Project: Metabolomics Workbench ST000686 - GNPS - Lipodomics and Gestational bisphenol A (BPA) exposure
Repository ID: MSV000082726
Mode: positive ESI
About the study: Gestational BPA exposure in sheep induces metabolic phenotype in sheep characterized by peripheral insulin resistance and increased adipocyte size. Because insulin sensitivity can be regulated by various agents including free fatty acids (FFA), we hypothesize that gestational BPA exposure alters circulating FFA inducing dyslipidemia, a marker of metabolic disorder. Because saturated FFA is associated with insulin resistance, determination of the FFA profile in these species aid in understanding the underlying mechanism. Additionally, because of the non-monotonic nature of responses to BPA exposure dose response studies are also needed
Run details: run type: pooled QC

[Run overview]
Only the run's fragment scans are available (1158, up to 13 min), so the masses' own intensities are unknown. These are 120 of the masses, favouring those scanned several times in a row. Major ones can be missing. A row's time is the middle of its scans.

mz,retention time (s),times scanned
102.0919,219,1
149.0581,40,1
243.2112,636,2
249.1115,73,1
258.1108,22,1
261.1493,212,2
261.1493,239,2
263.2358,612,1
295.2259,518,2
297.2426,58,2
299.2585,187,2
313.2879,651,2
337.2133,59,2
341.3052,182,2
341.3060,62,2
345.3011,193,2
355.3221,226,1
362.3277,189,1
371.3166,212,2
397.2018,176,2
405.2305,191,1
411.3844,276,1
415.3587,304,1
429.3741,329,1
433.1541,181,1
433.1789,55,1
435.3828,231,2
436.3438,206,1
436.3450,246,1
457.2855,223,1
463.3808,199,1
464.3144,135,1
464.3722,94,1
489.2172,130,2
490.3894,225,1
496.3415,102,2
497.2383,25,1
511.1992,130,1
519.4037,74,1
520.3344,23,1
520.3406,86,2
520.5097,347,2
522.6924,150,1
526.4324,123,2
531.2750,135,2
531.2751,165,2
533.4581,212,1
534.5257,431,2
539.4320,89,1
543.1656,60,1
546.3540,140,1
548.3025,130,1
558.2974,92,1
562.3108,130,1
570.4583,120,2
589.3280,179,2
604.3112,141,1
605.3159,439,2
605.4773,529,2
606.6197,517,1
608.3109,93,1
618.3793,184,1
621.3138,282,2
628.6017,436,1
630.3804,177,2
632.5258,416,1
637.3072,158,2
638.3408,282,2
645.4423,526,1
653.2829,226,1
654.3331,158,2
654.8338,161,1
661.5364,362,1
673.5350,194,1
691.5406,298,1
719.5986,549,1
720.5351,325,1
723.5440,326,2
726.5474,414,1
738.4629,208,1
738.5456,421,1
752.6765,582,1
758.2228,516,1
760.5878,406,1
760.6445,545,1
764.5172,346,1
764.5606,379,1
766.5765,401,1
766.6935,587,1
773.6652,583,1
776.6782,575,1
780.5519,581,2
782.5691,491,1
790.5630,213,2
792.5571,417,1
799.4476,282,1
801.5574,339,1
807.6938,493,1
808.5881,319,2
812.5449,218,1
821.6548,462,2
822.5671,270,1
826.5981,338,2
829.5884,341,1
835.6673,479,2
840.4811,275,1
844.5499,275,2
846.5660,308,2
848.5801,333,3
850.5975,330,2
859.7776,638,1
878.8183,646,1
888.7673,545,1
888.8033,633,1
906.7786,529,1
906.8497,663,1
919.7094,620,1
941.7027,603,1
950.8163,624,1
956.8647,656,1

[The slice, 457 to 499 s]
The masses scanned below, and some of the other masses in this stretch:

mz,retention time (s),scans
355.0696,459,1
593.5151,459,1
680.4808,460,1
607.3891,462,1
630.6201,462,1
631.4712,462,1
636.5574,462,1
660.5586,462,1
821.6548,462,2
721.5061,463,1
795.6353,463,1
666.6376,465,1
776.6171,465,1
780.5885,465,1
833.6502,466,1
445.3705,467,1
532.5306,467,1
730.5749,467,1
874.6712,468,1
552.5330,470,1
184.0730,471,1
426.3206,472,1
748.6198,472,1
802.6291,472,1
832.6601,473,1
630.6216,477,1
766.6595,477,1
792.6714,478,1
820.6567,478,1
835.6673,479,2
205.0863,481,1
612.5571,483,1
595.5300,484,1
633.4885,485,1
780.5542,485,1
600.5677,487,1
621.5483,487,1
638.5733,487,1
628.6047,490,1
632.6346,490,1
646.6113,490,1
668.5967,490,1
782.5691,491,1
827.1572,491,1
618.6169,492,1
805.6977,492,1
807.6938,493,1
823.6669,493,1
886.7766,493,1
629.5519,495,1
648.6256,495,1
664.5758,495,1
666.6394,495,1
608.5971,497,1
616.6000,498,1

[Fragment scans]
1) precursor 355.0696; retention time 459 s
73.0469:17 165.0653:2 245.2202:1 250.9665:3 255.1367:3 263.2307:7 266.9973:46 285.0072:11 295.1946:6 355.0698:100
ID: Reads as siloxane background ion. This scan alone may not settle the call.

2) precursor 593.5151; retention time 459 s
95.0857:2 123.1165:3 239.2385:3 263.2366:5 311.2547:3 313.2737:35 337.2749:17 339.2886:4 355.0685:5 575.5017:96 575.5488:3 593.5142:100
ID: Likely formula C37H68O5 ([M+H]+, ion C37H69O5+). Class: Glycerolipids.
Assigned peaks: 263.2366 C18H31O+ | 313.2737 C19H37O3+ | 337.2749 C21H37O3+ | 339.2886 C21H39O3+ | 575.5017 C37H67O4+ | 593.5142 C37H69O5+ precursor

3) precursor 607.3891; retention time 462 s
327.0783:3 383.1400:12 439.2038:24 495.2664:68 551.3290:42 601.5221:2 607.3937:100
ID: Likely formula C38H55O4P ([M+H]+, ion C38H56O4P+). Class: Organic phosphoric acids and derivatives.
Assigned peaks: 327.0783 C18H16O4P+ | 383.1400 C22H24O4P+ | 439.2038 C26H32O4P+ | 495.2664 C30H40O4P+ | 551.3290 C34H48O4P+ | 607.3937 C38H56O4P+ precursor
Ranked candidates for C38H55O4P [M+H]+: CC(C)(C)c1ccc(OP(=O)(Oc2ccc(C(C)(C)C)cc2C(C)(C)C)Oc2ccc(C(C)(C)C)cc2C(C)(C)C)cc1 (in silico) 0.16 | (2-tert-butylphenyl) bis(2,4-ditert-butylphenyl) phosphate, CC(C)(C)c1ccc(OP(=O)(Oc2ccccc2C(C)(C)C)Oc2ccc(C(C)(C)C)cc2C(C)(C)C)c(C(C)(C)C)c1 0.04 | something else 0.80

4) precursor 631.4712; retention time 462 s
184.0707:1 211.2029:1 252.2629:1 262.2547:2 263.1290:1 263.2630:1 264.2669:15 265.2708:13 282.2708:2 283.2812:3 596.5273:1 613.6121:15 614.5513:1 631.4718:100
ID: Comes out with scan 2, and the two masses fit one molecule, C37H68O5, as [M+H]+ there and [M+K]+ here. The ion is then C37H68KO5+.

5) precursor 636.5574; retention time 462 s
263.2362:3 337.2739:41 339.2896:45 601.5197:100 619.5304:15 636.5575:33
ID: DG 18:1_18:2, C39H70O5, [M+NH4]+; diacylglycerol by its class-specific fragments. Chain lengths come from the fragments; sn-positions and double-bond positions are open.
Assigned peaks: 337.2739 C21H37O3+ | 339.2896 C21H39O3+ | 601.5197 C39H69O4+ | 619.5304 C39H71O5+ | 636.5575 C39H74NO5+ precursor

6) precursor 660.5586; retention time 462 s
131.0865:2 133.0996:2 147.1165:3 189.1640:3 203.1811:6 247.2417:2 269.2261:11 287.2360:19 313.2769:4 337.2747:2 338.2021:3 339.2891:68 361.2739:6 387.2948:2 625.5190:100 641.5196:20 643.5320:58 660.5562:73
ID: Fragments are those of a diacylglycerol. Mass fits DG 18:1_20:4, C41H70O5, as [M+NH4]+.
Assigned peaks: 269.2261 C20H29+ | 287.2360 C20H31O+ | 339.2891 C21H39O3+ | 361.2739 C23H37O3+ | 625.5190 C41H69O4+ | 643.5320 C41H71O5+ | 660.5562 C41H74NO5+ precursor

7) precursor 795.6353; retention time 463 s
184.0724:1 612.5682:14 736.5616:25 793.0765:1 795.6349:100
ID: Likely formula C44H89N2O6P ([M+Na]+, ion C44H89N2NaO6P+). Class: Sphingolipids.
Assigned peaks: 736.5616 C41H80NNaO6P+ | 795.6349 C44H89N2NaO6P+ precursor

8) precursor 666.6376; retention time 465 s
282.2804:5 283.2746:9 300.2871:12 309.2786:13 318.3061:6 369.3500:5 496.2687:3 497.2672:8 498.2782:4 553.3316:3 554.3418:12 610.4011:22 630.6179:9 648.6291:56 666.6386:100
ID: Neutral losses: H2O to 648.6291, 2 H2O to 630.6179. No confident formula. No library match.

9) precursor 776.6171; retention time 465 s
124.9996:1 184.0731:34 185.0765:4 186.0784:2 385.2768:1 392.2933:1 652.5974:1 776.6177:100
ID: PC 35:0, C43H86NO8P, [M+H]+; phosphatidylcholine by its class-specific fragments.
Assigned peaks: 184.0731 C5H15NO4P+ | 776.6177 C43H87NO8P+ precursor

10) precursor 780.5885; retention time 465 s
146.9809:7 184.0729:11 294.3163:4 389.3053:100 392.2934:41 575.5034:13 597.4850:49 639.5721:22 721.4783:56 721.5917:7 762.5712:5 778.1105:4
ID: The ion is C45H83NO7P+. Class: Glycerophospholipids.
Assigned peaks: 184.0729 C5H15NO4P+ | 389.3053 C25H41O3+ | 575.5034 C37H67O4+ | 639.5721 C43H75O3+ | 721.5917 C44H82O5P+

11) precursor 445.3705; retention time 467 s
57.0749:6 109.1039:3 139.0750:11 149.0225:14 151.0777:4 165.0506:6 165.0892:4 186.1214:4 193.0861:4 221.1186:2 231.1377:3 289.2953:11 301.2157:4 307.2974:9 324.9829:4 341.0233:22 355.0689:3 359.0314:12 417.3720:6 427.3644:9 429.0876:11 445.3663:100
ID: Best ion formula, uncertain: C29H49O3+. This spectrum alone may not be enough to confirm it.

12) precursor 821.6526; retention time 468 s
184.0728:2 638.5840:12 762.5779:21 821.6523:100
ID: Likely formula C46H91N2O6P ([M+Na]+, ion C46H91N2NaO6P+). Class: Sphingolipids.
Assigned peaks: 762.5779 C43H82NNaO6P+ | 821.6523 C46H91N2NaO6P+ precursor

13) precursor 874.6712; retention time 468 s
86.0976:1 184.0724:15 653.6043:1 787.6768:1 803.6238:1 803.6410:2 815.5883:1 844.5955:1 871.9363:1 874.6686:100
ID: [M+H]+ of PC O-44:7, C52H92NO7P.
Assigned peaks: 86.0976 C5H12N+ | 184.0724 C5H15NO4P+ | 874.6686 C52H93NO7P+ precursor

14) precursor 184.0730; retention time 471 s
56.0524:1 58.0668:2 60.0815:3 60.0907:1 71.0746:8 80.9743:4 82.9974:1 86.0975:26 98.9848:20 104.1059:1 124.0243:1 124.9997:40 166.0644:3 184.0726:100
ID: The ion is C5H15NO4P+.
Assigned peaks: 60.0815 C3H10N+ | 80.9743 H2O3P+ | 86.0975 C5H12N+ | 98.9848 H4O4P+ | 124.9997 C2H6O4P+ | 184.0726 C5H15NO4P+ precursor

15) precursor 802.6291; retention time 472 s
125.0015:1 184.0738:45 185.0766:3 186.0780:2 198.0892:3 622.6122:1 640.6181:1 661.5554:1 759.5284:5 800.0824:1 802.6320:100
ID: Level 3: PC 37:1 | C45H88NO8P | [M+H]+. Sum composition; the individual chains are not resolved.
Assigned peaks: 184.0738 C5H15NO4P+ | 198.0892 C6H17NO4P+ | 802.6320 C45H89NO8P+ precursor

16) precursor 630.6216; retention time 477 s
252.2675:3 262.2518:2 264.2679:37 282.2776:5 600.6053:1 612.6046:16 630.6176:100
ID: The ion is C42H80NO2+.
Assigned peaks: 252.2675 C17H34N+ | 262.2518 C18H32N+ | 264.2679 C18H34N+ | 282.2776 C18H36NO+ | 612.6046 C42H78NO+ | 630.6176 C42H80NO2+ precursor

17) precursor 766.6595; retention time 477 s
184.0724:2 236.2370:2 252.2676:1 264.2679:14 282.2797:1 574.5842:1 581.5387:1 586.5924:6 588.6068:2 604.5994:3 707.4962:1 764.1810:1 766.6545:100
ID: Likely formula C46H89NO8 ([M+H-H2O]+, ion C46H88NO7+).
Assigned peaks: 236.2370 C16H30N+ | 252.2676 C17H34N+ | 264.2679 C18H34N+ | 282.2797 C18H36NO+ | 586.5924 C40H76NO+ | 588.6068 C40H78NO+ | 604.5994 C40H78NO2+ | 766.6545 C46H88NO7+ precursor

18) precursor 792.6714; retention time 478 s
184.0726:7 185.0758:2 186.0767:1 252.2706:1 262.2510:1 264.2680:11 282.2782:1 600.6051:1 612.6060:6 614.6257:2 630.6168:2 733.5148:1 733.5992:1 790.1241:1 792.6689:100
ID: Neutral losses: C6H10O5 to 630.6168, C6H12O6 to 612.6060. No confident formula. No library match.

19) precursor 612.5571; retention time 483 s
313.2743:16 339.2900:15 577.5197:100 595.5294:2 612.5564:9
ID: Likely formula C37H70O5 ([M+NH4]+, ion C37H74NO5+). Class: Glycerolipids.
Assigned peaks: 313.2743 C19H37O3+ | 339.2900 C21H39O3+ | 577.5197 C37H69O4+ | 612.5564 C37H74NO5+ precursor

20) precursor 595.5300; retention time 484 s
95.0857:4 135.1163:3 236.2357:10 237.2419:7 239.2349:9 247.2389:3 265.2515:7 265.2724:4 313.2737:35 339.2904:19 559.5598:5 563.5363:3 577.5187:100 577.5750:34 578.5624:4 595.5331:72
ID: Comes out with scan 19, and together they fit one molecule, C37H70O5, as [M+NH4]+ there and [M+H]+ here. The ion is then C37H71O5+.
Assigned peaks: 95.0857 C7H11+ | 265.2515 C18H33O+ | 313.2737 C19H37O3+ | 339.2904 C21H39O3+ | 577.5187 C37H69O4+ | 595.5331 C37H71O5+ precursor

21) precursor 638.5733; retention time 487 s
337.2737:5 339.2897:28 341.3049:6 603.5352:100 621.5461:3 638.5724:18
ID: Fragments are those of a diacylglycerol. Mass fits DG 18:1_18:1, C39H72O5, as [M+NH4]+.
Assigned peaks: 337.2737 C21H37O3+ | 339.2897 C21H39O3+ | 341.3049 C21H41O3+ | 603.5352 C39H71O4+ | 638.5724 C39H76NO5+ precursor

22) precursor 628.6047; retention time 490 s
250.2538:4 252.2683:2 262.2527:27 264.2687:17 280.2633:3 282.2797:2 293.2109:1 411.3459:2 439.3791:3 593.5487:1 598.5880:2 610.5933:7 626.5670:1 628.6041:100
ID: The ion is C42H78NO2+.
Assigned peaks: 250.2538 C17H32N+ | 252.2683 C17H34N+ | 262.2527 C18H32N+ | 264.2687 C18H34N+ | 280.2633 C18H34NO+ | 282.2797 C18H36NO+ | 610.5933 C42H76NO+ | 628.6041 C42H78NO2+ precursor

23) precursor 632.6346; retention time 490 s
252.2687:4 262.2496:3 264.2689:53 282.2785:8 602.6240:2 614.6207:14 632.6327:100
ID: [M+H-H2O]+ of Cer 18:1;O2/24:0, C42H83NO3 (rule-based lipid annotation).
Assigned peaks: 252.2687 C17H34N+ | 264.2689 C18H34N+ | 282.2785 C18H36NO+ | 602.6240 C41H80NO+ | 614.6207 C42H80NO+ | 632.6327 C42H82NO2+ precursor

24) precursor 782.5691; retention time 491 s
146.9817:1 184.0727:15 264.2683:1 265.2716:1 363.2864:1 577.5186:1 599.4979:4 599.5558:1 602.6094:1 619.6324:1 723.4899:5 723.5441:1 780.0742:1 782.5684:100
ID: Best ion formula, uncertain: C42H82NNaO8P+.
Assigned peaks: 146.9817 C2H5NaO4P+ | 264.2683 C18H34N+ | 363.2864 C21H40NaO3+ | 723.4899 C39H73NaO8P+ | 782.5684 C42H82NNaO8P+ precursor

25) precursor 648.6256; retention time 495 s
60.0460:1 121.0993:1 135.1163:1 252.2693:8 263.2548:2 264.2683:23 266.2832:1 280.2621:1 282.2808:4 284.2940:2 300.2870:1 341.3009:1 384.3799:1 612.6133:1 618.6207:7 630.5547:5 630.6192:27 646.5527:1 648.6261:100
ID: Likely formula C42H81NO3 ([M+H]+, ion C42H82NO3+). Class: Sphingolipids.
Assigned peaks: 252.2693 C17H34N+ | 264.2683 C18H34N+ | 282.2808 C18H36NO+ | 284.2940 C18H38NO+ | 618.6207 C41H80NO2+ | 630.6192 C42H80NO2+ | 648.6261 C42H82NO3+ precursor

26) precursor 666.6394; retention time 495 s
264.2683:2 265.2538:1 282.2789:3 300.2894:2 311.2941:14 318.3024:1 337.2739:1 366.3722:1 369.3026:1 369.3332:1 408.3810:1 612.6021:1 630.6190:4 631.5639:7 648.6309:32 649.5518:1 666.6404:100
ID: Tentatively the lipid Cer 42:1;O3 (C42H83NO4, [M+H]+).
Assigned peaks: 264.2683 C18H34N+ | 282.2789 C18H36NO+ | 300.2894 C18H38NO2+ | 311.2941 C20H39O2+ | 337.2739 C21H37O3+ | 630.6190 C42H80NO2+ | 648.6309 C42H82NO3+ | 666.6404 C42H84NO4+ precursor

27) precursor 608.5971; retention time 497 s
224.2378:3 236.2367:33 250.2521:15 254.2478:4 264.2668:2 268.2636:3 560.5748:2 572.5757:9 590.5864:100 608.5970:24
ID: Tentatively the lipid Cer 39:1;O2 (C39H77NO3, [M+H]+).
Assigned peaks: 236.2367 C16H30N+ | 250.2521 C17H32N+ | 254.2478 C16H32NO+ | 572.5757 C39H74NO+ | 590.5864 C39H76NO2+ | 608.5970 C39H78NO3+ precursor

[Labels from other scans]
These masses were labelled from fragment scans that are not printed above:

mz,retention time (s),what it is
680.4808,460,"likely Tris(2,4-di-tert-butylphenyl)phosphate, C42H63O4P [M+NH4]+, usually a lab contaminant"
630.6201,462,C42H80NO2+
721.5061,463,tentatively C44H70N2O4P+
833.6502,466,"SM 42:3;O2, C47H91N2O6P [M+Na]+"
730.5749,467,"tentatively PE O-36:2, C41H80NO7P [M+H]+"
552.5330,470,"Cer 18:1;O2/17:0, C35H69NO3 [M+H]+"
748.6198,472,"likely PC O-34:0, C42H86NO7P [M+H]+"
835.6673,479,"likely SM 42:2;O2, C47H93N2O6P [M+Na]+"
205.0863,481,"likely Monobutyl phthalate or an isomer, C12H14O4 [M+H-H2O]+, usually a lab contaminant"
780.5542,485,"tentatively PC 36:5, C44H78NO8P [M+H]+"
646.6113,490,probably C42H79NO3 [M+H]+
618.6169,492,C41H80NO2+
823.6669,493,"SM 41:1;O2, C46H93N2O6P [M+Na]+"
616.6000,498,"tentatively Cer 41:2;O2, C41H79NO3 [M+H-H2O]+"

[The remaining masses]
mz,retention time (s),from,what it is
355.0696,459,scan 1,probably a siloxane background ion
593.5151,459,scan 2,probably C37H68O5 [M+H]+
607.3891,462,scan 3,probably C38H55O4P [M+H]+
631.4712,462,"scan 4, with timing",probably [M+K]+ of the molecule that gives 593.5151 (C37H68O5)
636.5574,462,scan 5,"DG 18:1_18:2, C39H70O5 [M+NH4]+"
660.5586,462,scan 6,"DG 18:1_20:4, C41H70O5 [M+NH4]+"
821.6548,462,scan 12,probably C46H91N2O6P [M+Na]+
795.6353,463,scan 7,probably C44H89N2O6P [M+Na]+
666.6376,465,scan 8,unassigned
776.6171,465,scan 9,"PC 35:0, C43H86NO8P [M+H]+"
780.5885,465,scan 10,C45H83NO7P+
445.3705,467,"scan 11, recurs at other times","tentatively C29H49O3+ (perhaps background, or a peak's tail)"
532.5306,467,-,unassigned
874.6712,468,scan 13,"PC O-44:7, C52H92NO7P [M+H]+"
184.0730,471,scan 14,C5H15NO4P+
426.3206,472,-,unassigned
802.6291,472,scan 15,"PC 37:1, C45H88NO8P [M+H]+"
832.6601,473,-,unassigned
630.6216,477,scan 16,C42H80NO2+
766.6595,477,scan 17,probably C46H89NO8 [M+H-H2O]+
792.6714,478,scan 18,unassigned
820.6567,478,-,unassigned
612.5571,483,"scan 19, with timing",probably [M+NH4]+ of the molecule that gives 595.5300 (C37H70O5)
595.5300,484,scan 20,probably C37H70O5 [M+H]+
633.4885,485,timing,probably [M+K]+ of the molecule that gives 595.5300 (C37H70O5)
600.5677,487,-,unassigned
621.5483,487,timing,probably [M+H]+ of the molecule that gives 638.5733 (DG 18:1_18:1)
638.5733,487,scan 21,"DG 18:1_18:1, C39H72O5 [M+NH4]+"
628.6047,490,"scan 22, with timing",probably [M+H-H2O]+ of the molecule that gives 646.6113 (C42H79NO3)
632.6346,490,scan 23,"Cer 18:1;O2/24:0, C42H83NO3 [M+H-H2O]+"
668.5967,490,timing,probably [M+Na]+ of the molecule that gives 646.6113 (C42H79NO3)
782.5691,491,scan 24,tentatively C42H82NNaO8P+
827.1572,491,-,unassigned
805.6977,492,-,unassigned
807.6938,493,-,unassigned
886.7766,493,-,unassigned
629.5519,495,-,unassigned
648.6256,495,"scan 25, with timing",probably [M+H-H2O]+ of the molecule that gives 666.6394 (tentatively Cer 42:1;O3)
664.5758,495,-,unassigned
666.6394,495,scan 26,"tentatively Cer 42:1;O3, C42H83NO4 [M+H]+"
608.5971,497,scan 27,"tentatively Cer 39:1;O2, C39H77NO3 [M+H]+"

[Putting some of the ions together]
- At 459 s, 2 masses probably come from one molecule, C37H68O5: 593.5151 [M+H]+ and 631.4712 [M+K]+.
- At 484 s, 3 masses probably come from one molecule, C37H70O5: 595.5300 [M+H]+, 612.5571 [M+NH4]+ and 633.4885 [M+K]+.
- At 487 s, 2 masses probably come from one molecule, DG 18:1_18:1 (C39H72O5): 638.5733 [M+NH4]+ and 621.5483 [M+H]+.
- At 490 s, 3 masses probably come from one molecule, C42H79NO3: 646.6113 [M+H]+, 668.5967 [M+Na]+ and 628.6047 [M+H-H2O]+.
- At 495 s, 2 masses probably come from one molecule, tentatively Cer 42:1;O3 (C42H83NO4): 666.6394 [M+H]+ and 648.6256 [M+H-H2O]+.